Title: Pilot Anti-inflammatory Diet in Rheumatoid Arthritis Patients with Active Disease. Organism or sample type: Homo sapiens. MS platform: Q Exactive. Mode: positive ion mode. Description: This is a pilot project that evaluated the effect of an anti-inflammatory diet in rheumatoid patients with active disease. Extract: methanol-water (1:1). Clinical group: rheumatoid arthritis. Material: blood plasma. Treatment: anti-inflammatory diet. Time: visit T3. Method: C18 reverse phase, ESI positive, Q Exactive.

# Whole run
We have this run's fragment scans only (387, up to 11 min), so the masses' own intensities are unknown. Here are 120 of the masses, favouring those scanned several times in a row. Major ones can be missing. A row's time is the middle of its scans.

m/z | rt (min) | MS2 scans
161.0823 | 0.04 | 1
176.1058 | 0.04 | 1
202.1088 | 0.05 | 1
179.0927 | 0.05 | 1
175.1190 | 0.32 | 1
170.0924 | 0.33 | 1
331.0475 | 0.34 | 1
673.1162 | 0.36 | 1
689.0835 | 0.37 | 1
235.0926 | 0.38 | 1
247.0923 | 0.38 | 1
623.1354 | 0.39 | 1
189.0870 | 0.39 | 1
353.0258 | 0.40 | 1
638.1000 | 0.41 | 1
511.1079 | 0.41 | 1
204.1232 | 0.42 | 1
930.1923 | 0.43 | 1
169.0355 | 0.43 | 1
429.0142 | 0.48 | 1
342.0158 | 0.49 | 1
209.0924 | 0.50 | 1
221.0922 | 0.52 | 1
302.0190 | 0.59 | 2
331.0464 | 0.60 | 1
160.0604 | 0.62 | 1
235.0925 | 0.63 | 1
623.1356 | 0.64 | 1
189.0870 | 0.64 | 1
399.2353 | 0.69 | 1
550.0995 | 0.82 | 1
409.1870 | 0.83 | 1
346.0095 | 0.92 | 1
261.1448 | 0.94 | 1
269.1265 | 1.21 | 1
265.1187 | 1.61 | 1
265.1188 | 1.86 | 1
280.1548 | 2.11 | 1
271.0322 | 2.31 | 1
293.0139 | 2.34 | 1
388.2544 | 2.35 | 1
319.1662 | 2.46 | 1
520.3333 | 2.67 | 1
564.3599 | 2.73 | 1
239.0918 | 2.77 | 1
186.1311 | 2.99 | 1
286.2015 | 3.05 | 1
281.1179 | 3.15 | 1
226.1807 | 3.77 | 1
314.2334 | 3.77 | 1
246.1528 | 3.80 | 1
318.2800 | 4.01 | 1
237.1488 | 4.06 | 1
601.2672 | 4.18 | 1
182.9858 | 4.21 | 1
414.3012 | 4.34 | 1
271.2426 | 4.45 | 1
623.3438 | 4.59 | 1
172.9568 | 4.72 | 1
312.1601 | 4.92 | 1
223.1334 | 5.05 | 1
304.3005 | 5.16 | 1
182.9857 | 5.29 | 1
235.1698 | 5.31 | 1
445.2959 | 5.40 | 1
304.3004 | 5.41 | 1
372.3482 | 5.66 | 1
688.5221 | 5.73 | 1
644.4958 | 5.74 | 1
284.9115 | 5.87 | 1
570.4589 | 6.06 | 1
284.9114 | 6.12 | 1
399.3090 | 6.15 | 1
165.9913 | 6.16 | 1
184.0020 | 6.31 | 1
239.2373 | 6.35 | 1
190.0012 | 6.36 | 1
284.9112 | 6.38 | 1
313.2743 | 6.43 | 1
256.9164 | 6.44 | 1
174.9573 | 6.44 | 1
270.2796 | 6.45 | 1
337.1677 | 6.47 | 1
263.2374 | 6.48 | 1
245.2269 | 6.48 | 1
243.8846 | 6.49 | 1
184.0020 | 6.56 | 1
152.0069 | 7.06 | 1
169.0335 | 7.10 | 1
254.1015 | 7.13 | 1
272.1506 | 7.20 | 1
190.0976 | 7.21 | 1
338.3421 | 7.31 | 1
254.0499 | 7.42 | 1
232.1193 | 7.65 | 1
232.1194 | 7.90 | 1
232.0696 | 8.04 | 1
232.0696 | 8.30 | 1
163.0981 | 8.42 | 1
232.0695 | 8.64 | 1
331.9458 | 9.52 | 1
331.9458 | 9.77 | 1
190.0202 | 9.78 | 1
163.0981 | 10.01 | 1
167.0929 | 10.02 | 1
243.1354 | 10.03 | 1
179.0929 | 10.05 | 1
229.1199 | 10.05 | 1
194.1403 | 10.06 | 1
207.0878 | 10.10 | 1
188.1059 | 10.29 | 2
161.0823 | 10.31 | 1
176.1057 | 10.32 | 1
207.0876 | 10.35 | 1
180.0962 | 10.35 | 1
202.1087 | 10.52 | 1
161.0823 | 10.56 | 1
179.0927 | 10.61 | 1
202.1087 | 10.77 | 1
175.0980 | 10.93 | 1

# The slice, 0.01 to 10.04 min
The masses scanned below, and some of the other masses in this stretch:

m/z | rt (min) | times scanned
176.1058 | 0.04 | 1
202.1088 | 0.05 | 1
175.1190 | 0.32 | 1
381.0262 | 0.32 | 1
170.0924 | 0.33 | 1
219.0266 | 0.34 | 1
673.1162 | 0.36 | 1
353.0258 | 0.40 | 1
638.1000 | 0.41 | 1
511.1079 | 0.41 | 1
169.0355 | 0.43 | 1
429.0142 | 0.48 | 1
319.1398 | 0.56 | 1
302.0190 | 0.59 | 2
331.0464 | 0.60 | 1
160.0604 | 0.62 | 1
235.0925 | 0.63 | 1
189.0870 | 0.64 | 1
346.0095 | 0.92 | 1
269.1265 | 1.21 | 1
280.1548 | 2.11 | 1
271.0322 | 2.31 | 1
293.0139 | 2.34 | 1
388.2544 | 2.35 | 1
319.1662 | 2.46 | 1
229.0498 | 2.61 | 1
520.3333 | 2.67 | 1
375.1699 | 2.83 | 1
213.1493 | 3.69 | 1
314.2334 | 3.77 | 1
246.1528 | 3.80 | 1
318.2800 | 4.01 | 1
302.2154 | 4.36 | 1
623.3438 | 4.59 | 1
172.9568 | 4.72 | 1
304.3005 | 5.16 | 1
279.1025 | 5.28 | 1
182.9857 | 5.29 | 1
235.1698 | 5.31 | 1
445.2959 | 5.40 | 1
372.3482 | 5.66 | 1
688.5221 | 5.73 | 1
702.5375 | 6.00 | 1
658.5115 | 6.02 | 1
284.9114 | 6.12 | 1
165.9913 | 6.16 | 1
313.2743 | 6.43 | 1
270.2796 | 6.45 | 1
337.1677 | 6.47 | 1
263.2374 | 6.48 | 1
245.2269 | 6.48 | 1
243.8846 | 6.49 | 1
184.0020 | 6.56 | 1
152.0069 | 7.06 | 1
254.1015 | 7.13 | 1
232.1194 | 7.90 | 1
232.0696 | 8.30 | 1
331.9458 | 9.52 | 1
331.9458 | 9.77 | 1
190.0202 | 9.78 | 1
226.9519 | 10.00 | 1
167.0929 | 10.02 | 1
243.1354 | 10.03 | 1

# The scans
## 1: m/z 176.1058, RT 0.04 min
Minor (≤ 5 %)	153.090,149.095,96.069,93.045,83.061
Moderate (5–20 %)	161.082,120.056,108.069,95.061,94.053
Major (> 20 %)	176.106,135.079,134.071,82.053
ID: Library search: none. Formula: undetermined. Fragments with one fitting formula: 161.082 C8H9N4+, 134.071 C7H8N3+, 120.056 C6H6N3+.

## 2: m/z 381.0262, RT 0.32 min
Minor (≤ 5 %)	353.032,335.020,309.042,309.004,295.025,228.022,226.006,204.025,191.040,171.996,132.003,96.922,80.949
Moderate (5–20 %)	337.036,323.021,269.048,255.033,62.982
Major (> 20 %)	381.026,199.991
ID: Tentative composition C14H10ClF4N2O4+. (p = 0.64).
Assigned peaks:
- 381.026 C14H10ClF4N2O4+ precursor
- 353.032 C13H10ClF4N2O3+ (CO lost)
- 337.036 C13H10ClF4N2O2+ (CO2 lost)
- 335.020 C13H8ClF4N2O2+ (CH2O2 lost)
- 323.021 C12H8ClF4N2O2+ (C2H2O2 lost)
- 309.042 C12H10ClF4N2O+ (C2O3 lost)
- 255.033 C11H9ClFN2O2+ (C3HF3O2 lost)
- 226.006 C10H6ClFNO2+ (C4H4F3NO2 lost)
Candidates for C14H9ClF4N2O4 [M+H]+, with the chance of each:
- flufenpyr, Cc1c(C(F)(F)F)cnn(-c2cc(OCC(=O)O)c(Cl)cc2F)c1=O (23%)
- none of these (77%)

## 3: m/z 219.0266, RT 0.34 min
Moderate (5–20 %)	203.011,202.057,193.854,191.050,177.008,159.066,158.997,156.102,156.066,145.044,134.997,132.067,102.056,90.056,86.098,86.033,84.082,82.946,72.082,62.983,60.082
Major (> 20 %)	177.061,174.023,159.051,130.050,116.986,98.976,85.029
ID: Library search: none. Formula: undetermined. Fragments with one fitting formula: 130.050 C5H8NO3+, 102.056 C4H8NO2+, 90.056 C3H8NO2+, 85.029 C4H5O2+. Possible markers: 85.029 (the acylcarnitine marker).

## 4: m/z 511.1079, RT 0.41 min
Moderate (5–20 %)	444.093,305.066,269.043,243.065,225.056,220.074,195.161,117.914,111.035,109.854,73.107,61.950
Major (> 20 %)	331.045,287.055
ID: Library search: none. Tentative formulas, best first: C16H24N4O13P+, score 0.17. Losses from the precursor: C6H12O6 to 331.045.

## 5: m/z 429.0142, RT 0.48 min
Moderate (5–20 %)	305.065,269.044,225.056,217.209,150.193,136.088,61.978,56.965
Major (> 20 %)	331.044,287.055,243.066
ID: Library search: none. Tentative formulas, best first: C18H15Cl2O8+, score 0.46.

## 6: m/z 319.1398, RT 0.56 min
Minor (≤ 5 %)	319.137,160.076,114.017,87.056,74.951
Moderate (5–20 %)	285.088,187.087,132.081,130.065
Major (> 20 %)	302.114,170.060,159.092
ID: [M+H]+ of C15H18N4O4; probably Trp-Asn, NC(=O)CC(NC(=O)C(N)Cc1c[nH]c2ccccc12)C(=O)O or a near isomer. (p = 0.78).
Assigned peaks:
- 319.137 C15H19N4O4+ precursor
- 302.114 C15H16N3O4+ (NH3 lost)
- 187.087 C11H11N2O+ (C4H8N2O3 lost)
- 170.060 C11H8NO+ (C4H11N3O3 lost)
- 160.076 C10H10NO+ (C5H9N3O3 lost)
- 159.092 C10H11N2+ (C5H8N2O4 lost)
- 132.081 C9H10N+ (C6H9N3O4 lost)
- 130.065 C9H8N+ (C6H11N3O4 lost)

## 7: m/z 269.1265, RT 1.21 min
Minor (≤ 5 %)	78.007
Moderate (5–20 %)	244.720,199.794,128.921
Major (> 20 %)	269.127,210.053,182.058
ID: C14H18N2NaO2+; most likely C14H18N2O2 as [M+Na]+. No structure assigned. (p = 0.74).
Assigned peaks:
- 269.127 C14H18N2NaO2+ precursor
- 210.053 C11H9NNaO2+ (C3H9N lost)
- 182.058 C10H9NNaO+ (C4H9NO lost)

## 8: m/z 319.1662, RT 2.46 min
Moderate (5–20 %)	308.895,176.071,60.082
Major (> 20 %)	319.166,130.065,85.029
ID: Tentatively C[N+](C)(C)CC(CC(=O)[O-])OC(=O)Cc1c[nH]c2ccccc12 (C17H22N2O4, [M+H]+). This scan alone may not settle the call. (p = 0.65).
Assigned peaks:
- 319.166 C17H23N2O4+ precursor
- 176.071 C10H10NO2+ (C7H13NO2 lost)
- 130.065 C9H8N+ (C8H15NO4 lost)
- 85.029 C4H5O2+
- 60.082 C3H10N+
Candidates for C17H22N2O4 [M+H]+, with the chance of each:
- C[N+](C)(C)CC(CC(=O)[O-])OC(=O)Cc1c[nH]c2ccccc12 (65%)
- none of these (35%)

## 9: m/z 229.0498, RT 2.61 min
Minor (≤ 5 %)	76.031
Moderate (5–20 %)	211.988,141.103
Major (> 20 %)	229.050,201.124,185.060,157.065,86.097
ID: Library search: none. Formula: undetermined. Losses from the precursor: CO2 to 185.060.

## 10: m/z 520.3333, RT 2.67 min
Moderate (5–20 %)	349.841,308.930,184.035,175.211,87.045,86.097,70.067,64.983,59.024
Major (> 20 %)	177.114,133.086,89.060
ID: Likely undecaethylene glycol, OCCOCCOCCOCCOCCOCCOCCOCCOCCOCCOCCO (C22H46O12, [M+NH4]+). This scan alone may not settle the call. (p = 0.74).
Assigned peaks:
- 133.086 C6H13O3+
- 89.060 C4H9O2+
- 87.045 C4H7O2+
Candidates for C22H46O12 [M+NH4]+, with the chance of each:
- undecaethylene glycol, OCCOCCOCCOCCOCCOCCOCCOCCOCCOCCOCCO (74%)
- none of these (26%)

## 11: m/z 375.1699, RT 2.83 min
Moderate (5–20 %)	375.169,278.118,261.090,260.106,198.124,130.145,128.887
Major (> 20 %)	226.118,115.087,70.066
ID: [M+H]+ of C15H26N4O5S; a weak lead is Pro-Gln-Met, CSCCC(NC(=O)C(CCC(N)=O)NC(=O)C1CCCN1)C(=O)O or something close to it. (p = 0.65).
Assigned peaks:
- 375.169 C15H27N4O5S+ precursor
- 278.118 C10H20N3O4S+ (C5H7NO lost)
- 260.106 C10H18N3O3S+ (C5H9NO2 lost)
- 226.118 C10H16N3O3+ (C5H11NO2S lost)
- 198.124 C9H16N3O2+ (C6H11NO3S lost)
- 115.087 C5H11N2O+
- 70.066 C4H8N+

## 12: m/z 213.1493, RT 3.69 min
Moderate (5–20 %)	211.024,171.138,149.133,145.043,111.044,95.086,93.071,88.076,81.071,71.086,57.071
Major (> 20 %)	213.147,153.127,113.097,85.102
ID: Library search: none. Tentative formulas, best first: C12H21O3+, score 0.67. Under C12H21O3+: assigned ions: 171.138 C10H19O2+, 153.127 C10H17O+, 149.133 C11H17+, 113.097 C7H13O+, 111.044 C6H7O2+, 95.086 C7H11+, 93.071 C7H9+, 85.102 C6H13+, 81.071 C6H9+, 71.086 C5H11+, 57.071 C4H9+. Losses from the precursor: C2H4O2 to 153.127, CH2O2 + H2O to 149.133.

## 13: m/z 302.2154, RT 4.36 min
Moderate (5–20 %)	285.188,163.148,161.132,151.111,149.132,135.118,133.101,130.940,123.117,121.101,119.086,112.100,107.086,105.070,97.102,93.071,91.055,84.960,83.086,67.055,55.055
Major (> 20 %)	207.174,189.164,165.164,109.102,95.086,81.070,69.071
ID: Tentative composition C16H32NO2S+. (p = 0.81).
Assigned peaks:
- 285.188 C16H29O2S+ (NH3 lost)
- 207.174 C14H23O+
- 189.164 C14H21+
- 165.164 C12H21+ (C4H11NO2S lost)
- 163.148 C12H19+
- 161.132 C12H17+
- 149.132 C11H17+
- 135.118 C10H15+
- 133.101 C10H13+
- 123.117 C9H15+ (C7H17NO2S lost)
- 121.101 C9H13+
- 119.086 C9H11+
- 109.102 C8H13+ (C8H19NO2S lost)
- 107.086 C8H11+
- 105.070 C8H9+
- 97.102 C7H13+
- 95.086 C7H11+
- 93.071 C7H9+
- 91.055 C7H7+
- 83.086 C6H11+
- 81.070 C6H9+
- 69.071 C5H9+
- 67.055 C5H7+
- 55.055 C4H7+

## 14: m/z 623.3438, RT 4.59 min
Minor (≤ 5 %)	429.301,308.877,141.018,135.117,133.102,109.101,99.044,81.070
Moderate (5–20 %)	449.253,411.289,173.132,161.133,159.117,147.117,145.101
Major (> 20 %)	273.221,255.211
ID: C33H51O11+; most likely C33H50O11 as [M+H]+. No structure assigned. (p = 0.81). Class: Steroids and steroid derivatives.
Assigned peaks:
- 449.253 C25H37O7+ (C8H14O4 lost)
- 411.289 C27H39O3+
- 273.221 C19H29O+
- 255.211 C19H27+
- 173.132 C13H17+
- 161.133 C12H17+
- 159.117 C12H15+
- 147.117 C11H15+
- 145.101 C11H13+
- 141.018 C6H5O4+
- 135.117 C10H15+
Candidates for C33H50O11 [M+H]+, with the chance of each:
- CC1C2C(CC3C4CCC5CC(OC6OC(C(=O)O)C(O)C(O)C6O)CCC5(C)C4CCC32C)OC12CCC(C(=O)O)CO2 (in silico) (12%)
- none of these (88%)

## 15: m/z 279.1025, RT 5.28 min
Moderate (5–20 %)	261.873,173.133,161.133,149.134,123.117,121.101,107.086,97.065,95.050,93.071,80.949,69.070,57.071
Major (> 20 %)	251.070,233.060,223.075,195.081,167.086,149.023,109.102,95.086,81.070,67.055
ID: C18H15O3+; most likely C18H14O3 as [M+H]+. No structure assigned. (p = 0.82).
Assigned peaks:
- 251.070 C16H11O3+ (C2H4 lost)
- 233.060 C16H9O2+ (C2H6O lost)
- 223.075 C15H11O2+ (C3H4O lost)
- 195.081 C14H11O+ (C4H4O2 lost)
- 167.086 C13H11+ (C5H4O3 lost)
- 149.023 C8H5O3+ (C10H10 lost)
- 97.065 C6H9O+ (C12H6O2 lost)
- 95.050 C6H7O+ (C12H8O2 lost)
- 93.071 C7H9+ (C11H6O3 lost)
- 81.070 C6H9+ (C12H6O3 lost)
- 67.055 C5H7+
Candidates for C18H14O3 [M+H]+, with the chance of each:
- 2-ethoxy-3-phenylnaphthalene-1,4-dione, CCOC1=C(c2ccccc2)C(=O)c2ccccc2C1=O (35%)
- 2-ethoxy-6-phenylnaphthalene-1,4-dione, CCOC1=CC(=O)c2cc(-c3ccccc3)ccc2C1=O (5%)
- none of these (60%)

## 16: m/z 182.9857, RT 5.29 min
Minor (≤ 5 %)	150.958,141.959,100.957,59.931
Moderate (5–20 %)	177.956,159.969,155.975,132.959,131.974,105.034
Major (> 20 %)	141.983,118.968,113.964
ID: Likely inorganic or metal-containing ion. (p = 0.80)

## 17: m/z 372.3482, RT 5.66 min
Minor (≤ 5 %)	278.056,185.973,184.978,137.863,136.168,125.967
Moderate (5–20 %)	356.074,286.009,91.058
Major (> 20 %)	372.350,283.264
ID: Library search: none. Tentative formulas, best first: C22H46NO3+, score 0.29.

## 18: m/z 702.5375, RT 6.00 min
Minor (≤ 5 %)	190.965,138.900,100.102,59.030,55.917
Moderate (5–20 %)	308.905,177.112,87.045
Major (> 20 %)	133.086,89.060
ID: Tentative composition C35H76NO12+. (p = 0.58).
Assigned peaks:
- 177.112 C8H17O4+
- 133.086 C6H13O3+
- 89.060 C4H9O2+
- 87.045 C4H7O2+
Candidates for C35H72O12 [M+NH4]+, with the chance of each:
- CCCCCCCCCCCCCOCCOCCOCCOCCOCCOCCOCCOCCOCCOCCOCCO (41%)
- none of these (59%)

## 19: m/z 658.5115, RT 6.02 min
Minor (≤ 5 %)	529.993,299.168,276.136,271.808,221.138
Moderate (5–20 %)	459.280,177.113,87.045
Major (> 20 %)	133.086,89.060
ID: C33H72NO11+; most likely C33H68O11 as [M+NH4]+. No structure assigned. (p = 0.78). Class: Organooxygen compounds.
Assigned peaks:
- 459.280 C20H43O11+ (C13H29N lost)
- 177.113 C8H17O4+
- 133.086 C6H13O3+
- 89.060 C4H9O2+
- 87.045 C4H7O2+
Candidates for C33H68O11 [M+NH4]+, with the chance of each:
- C13-Alcohol-10-ethoxylate, CCCCCCCCCCCCCOCCOCCOCCOCCOCCOCCOCCOCCOCCOCCO (23%)
- CCCCCCCCCCCC(C)OCCOCCOCCOCCOCCOCCOCCOCCOCCOCCO (20%)
- CC(C)CCCCCCCCCCOCCOCCOCCOCCOCCOCCOCCOCCOCCOCCO (5%)
- none of these (52%)

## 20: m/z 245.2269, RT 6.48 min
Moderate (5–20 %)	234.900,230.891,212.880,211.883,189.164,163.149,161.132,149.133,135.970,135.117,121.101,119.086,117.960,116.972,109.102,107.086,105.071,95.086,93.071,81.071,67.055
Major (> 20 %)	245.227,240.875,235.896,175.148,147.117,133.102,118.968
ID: Ion formula C18H29+; adduct and structure open. (p = 0.96).
Assigned peaks:
- 245.227 C18H29+ precursor
- 189.164 C14H21+ (C4H8 lost)
- 175.148 C13H19+ (C5H10 lost)
- 163.149 C12H19+ (C6H10 lost)
- 161.132 C12H17+ (C6H12 lost)
- 149.133 C11H17+ (C7H12 lost)
- 147.117 C11H15+ (C7H14 lost)
- 135.117 C10H15+ (C8H14 lost)
- 133.102 C10H13+ (C8H16 lost)
- 121.101 C9H13+ (C9H16 lost)
- 119.086 C9H11+ (C9H18 lost)
- 109.102 C8H13+ (C10H16 lost)
- 107.086 C8H11+ (C10H18 lost)
- 105.071 C8H9+ (C10H20 lost)
- 95.086 C7H11+ (C11H18 lost)
- 93.071 C7H9+ (C11H20 lost)
- 81.071 C6H9+ (C12H20 lost)
- 67.055 C5H7+ (C13H22 lost)
Candidates for C18H30O [M+H-H2O]+, with the chance of each:
- octadeca-7,9,12,15-tetraen-6-ol, CCC=CCC=CCC=CC=CC(O)CCCCC (14%)
- octadeca-4,6,9,12-tetraen-3-ol, CCCCCC=CCC=CCC=CC=CC(O)CC (9%)
- none of these (77%)

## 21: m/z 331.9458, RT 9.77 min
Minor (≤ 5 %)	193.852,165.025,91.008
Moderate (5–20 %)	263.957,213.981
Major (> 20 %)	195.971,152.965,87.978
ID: Likely inorganic or metal-containing ion. (p = 0.80)

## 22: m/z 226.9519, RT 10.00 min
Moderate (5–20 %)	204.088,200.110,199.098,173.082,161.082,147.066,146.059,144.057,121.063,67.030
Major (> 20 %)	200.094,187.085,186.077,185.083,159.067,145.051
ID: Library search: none. Formula: undetermined.

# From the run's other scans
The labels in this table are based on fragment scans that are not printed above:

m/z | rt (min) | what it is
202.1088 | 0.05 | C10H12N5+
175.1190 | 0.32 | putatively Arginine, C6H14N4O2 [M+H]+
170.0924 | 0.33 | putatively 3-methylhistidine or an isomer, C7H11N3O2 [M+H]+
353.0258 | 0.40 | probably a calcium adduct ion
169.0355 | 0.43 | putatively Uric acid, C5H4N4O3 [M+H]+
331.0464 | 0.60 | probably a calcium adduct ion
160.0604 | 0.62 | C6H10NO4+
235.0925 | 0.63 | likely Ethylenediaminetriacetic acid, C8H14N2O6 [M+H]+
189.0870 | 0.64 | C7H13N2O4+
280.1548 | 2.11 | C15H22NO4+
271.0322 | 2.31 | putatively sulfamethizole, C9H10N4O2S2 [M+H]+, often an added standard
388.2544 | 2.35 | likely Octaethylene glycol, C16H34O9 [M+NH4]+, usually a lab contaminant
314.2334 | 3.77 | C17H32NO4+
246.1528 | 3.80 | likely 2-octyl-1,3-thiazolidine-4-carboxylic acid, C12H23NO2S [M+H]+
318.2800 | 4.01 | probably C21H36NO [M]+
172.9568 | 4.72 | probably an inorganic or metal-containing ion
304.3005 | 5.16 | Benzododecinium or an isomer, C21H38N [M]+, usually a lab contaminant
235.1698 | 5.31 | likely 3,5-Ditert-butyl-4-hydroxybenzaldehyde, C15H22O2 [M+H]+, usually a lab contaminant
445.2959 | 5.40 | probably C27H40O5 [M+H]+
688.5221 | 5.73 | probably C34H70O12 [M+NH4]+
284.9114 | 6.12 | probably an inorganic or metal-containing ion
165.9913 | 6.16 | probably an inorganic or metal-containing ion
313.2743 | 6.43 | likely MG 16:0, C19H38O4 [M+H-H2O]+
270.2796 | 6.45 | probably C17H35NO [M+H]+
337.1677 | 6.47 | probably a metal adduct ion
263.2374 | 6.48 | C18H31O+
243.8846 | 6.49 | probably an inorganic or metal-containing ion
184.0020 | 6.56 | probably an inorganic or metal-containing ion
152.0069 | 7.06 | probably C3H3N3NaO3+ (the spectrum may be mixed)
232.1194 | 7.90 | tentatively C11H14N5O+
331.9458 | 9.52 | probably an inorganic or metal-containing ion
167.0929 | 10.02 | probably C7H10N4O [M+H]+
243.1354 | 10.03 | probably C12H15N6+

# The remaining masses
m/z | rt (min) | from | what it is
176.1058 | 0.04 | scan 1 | no label
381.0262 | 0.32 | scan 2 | tentatively C14H10ClF4N2O4+
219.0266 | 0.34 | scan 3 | no label
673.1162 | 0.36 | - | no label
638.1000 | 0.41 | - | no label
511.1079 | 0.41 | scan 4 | no label
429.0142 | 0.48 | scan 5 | no label
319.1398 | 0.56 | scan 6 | likely Trp-Asn or an isomer, C15H18N4O4 [M+H]+
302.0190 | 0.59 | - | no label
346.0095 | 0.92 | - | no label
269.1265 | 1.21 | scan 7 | probably C14H18N2O2 [M+Na]+
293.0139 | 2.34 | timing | probably [M+Na]+ of the molecule that gives 271.0322 (putatively sulfamethizole), often an added standard
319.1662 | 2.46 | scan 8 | tentatively C[N+](C)(C)CC(CC(=O)[O-])OC(=O)Cc1c[nH]c2ccccc12, C17H22N2O4 [M+H]+
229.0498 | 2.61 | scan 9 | no label
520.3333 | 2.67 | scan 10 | likely undecaethylene glycol, C22H46O12 [M+NH4]+, usually a lab contaminant
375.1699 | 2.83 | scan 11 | tentatively Pro-Gln-Met or an isomer, C15H26N4O5S [M+H]+
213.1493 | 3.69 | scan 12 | no label
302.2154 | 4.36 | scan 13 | tentatively C16H32NO2S+
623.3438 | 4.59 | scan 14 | probably C33H50O11 [M+H]+
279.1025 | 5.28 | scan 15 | probably C18H14O3 [M+H]+
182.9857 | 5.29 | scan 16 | probably an inorganic or metal-containing ion
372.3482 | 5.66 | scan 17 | no label
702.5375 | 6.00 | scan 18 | tentatively C35H76NO12+
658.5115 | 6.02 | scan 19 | probably C33H68O11 [M+NH4]+
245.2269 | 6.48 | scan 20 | C18H29+
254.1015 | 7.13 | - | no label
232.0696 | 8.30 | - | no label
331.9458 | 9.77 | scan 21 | probably an inorganic or metal-containing ion
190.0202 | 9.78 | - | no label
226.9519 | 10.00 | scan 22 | no label

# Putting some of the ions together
- At 2.31 min, 2 masses probably come from one molecule, putatively sulfamethizole (C9H10N4O2S2), often an added standard: 271.0322 [M+H]+ and 293.0139 [M+Na]+.